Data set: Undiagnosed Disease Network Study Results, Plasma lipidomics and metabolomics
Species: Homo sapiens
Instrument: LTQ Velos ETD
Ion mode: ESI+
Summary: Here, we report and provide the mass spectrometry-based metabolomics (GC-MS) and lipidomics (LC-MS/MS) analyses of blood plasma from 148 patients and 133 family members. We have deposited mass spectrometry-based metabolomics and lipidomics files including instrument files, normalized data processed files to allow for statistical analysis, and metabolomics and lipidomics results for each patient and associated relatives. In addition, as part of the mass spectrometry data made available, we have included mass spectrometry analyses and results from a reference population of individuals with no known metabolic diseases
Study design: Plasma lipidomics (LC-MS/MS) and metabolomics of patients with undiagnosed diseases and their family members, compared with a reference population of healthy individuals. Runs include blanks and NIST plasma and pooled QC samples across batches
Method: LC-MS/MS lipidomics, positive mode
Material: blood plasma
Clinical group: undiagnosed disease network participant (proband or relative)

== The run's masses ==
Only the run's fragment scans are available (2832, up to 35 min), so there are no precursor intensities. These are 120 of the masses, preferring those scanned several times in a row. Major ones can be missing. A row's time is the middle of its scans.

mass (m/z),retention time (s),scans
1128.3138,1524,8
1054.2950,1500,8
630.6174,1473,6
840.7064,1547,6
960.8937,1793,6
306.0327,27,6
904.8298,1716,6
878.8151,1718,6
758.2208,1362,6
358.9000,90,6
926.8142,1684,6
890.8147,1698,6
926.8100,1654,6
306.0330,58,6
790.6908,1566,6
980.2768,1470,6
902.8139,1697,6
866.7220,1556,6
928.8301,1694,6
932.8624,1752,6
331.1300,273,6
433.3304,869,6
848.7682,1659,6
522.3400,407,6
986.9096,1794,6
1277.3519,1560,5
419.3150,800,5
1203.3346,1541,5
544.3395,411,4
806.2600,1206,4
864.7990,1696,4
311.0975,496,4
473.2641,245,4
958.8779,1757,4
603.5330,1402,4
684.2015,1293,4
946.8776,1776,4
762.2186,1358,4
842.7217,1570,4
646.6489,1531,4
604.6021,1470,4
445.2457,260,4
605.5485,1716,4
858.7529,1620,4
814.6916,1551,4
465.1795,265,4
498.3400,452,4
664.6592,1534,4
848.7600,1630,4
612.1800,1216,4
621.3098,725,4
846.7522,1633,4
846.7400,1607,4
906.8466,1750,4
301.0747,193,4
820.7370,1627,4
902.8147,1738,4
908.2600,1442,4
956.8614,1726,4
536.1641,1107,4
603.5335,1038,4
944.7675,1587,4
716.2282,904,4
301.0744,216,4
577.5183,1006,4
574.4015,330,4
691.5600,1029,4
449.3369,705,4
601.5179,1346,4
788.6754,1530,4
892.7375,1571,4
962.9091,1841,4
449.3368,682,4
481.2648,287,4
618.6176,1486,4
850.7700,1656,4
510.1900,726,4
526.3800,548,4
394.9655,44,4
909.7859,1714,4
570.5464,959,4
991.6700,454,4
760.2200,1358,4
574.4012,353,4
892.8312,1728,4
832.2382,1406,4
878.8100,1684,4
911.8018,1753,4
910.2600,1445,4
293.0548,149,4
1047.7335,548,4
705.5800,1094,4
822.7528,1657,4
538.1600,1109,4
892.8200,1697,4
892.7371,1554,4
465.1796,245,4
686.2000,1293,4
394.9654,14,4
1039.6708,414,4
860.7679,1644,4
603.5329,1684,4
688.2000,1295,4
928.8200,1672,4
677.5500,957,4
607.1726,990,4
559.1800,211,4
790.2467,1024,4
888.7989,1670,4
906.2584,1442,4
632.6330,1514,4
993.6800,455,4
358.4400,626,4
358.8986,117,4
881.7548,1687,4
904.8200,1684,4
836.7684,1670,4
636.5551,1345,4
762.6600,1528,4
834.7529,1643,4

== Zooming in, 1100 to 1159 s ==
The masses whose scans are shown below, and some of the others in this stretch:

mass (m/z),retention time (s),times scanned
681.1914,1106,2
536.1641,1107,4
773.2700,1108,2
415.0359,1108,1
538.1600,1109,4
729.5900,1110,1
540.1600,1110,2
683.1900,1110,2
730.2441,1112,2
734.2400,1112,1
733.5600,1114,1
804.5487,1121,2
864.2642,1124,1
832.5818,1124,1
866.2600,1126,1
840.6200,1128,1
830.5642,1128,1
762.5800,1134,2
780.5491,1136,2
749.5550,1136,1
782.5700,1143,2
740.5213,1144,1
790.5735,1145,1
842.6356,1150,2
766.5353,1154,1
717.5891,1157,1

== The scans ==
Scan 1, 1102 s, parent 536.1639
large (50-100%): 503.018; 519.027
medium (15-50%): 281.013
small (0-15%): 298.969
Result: Reads as siloxane background ion. This scan alone may not settle the call.

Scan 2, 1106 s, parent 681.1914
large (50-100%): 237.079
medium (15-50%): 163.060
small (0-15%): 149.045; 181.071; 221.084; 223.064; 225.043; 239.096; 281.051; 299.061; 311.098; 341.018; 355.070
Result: Formula candidates: C33H33N2O14+ 0.14.

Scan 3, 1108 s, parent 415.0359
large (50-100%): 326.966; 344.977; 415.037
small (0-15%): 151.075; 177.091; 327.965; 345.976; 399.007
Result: Reads as inorganic or metal-containing ion.

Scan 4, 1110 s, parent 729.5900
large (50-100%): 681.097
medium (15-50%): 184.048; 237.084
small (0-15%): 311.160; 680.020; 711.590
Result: Best ion formula, uncertain: C41H82N2O6P+. This scan alone may not settle the call. Much of the strong signal is not assigned to this ion.

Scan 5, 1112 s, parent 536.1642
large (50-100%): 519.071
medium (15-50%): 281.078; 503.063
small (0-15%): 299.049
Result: Reads as siloxane background ion. This scan alone may not settle the call.

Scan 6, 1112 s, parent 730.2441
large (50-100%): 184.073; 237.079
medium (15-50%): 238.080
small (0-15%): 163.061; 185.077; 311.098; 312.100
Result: Formula candidates: C34H40N3O15+ 0.15.

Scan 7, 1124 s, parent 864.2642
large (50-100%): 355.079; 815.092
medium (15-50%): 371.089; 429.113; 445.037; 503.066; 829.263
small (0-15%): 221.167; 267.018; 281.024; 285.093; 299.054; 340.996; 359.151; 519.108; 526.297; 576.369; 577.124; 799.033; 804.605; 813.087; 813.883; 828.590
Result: Reads as siloxane background ion. This scan alone may not settle the call.

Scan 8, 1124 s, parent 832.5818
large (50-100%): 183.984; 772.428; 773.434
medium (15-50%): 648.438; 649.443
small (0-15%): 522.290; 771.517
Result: Best ion formula, uncertain: C48H83NO8P+. This scan alone may not settle the call. Much of the strong signal is not assigned to this ion.

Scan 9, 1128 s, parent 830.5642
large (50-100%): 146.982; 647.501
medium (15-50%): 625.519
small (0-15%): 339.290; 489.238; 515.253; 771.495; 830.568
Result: C46H82NNaO8P+; most likely C46H82NO8P as [M+Na]+. No structure assigned. Class: Glycerophospholipids.
Annotated peaks: 146.982 = C2H5NaO4P+; 339.290 = C21H39O3+; 771.495 = C43H73NaO8P+ loss of C3H9N; 830.568 = C46H82NNaO8P+ (precursor)

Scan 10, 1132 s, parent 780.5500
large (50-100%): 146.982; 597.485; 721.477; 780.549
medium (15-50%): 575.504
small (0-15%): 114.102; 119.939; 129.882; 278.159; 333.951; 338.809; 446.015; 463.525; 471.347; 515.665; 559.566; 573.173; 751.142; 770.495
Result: C42H80NNaO8P+; most likely C42H80NO8P as [M+Na]+. No structure assigned. Class: Glycerophospholipids.
Annotated peaks: 146.982 = C2H5NaO4P+; 463.525 = C33H67+; 575.504 = C37H67O4+; 721.477 = C39H71NaO8P+ loss of C3H9N; 780.549 = C42H80NNaO8P+ (precursor)

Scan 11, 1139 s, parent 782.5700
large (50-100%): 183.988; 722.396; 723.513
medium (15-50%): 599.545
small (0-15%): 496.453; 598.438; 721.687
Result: Best ion formula, uncertain: C44H81NO8P+. This scan alone may not settle the call. Much of the strong signal is not assigned to this ion.

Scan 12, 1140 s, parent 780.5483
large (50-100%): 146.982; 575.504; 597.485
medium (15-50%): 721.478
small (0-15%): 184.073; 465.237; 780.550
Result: C42H80NNaO8P+; most likely C42H80NO8P as [M+Na]+. No structure assigned. Class: Glycerophospholipids.
Annotated peaks: 146.982 = C2H5NaO4P+; 465.237 = C23H39NaO6P+; 575.504 = C37H67O4+; 721.478 = C39H71NaO8P+ loss of C3H9N; 780.550 = C42H80NNaO8P+ (precursor)

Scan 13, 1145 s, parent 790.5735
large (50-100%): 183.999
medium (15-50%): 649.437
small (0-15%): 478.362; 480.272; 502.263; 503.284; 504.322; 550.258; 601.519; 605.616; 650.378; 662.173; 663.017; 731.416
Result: Best ion formula, uncertain: C46H81NO7P+. This scan alone may not settle the call.

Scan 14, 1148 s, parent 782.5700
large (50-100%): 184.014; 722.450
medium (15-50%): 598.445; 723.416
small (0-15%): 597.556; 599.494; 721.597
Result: Best ion formula, uncertain: C44H81NO8P+. This scan alone may not settle the call.

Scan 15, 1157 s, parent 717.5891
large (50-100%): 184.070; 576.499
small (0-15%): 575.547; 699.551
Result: Best ion formula, uncertain: C40H82N2O6P+. This scan alone may not settle the call.

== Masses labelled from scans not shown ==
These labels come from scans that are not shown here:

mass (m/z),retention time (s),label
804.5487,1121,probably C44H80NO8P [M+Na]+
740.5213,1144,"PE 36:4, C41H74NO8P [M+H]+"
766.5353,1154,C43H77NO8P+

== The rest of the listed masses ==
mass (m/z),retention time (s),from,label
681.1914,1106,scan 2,no label
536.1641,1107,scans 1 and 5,probably a siloxane background ion
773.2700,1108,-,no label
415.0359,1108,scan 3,probably an inorganic or metal-containing ion
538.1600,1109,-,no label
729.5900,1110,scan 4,tentatively C41H82N2O6P+ (the spectrum may be mixed)
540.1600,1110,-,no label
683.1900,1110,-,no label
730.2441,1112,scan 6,no label
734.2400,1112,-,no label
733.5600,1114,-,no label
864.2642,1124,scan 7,probably a siloxane background ion
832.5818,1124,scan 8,tentatively C48H83NO8P+ (the spectrum may be mixed)
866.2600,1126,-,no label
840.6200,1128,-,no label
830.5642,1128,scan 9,probably C46H82NO8P [M+Na]+
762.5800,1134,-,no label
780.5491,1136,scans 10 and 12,probably C42H80NO8P [M+Na]+
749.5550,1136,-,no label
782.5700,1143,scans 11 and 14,tentatively C44H81NO8P+ (the spectrum may be mixed)
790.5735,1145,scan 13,tentatively C46H81NO7P+
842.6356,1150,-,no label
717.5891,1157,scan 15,tentatively C40H82N2O6P+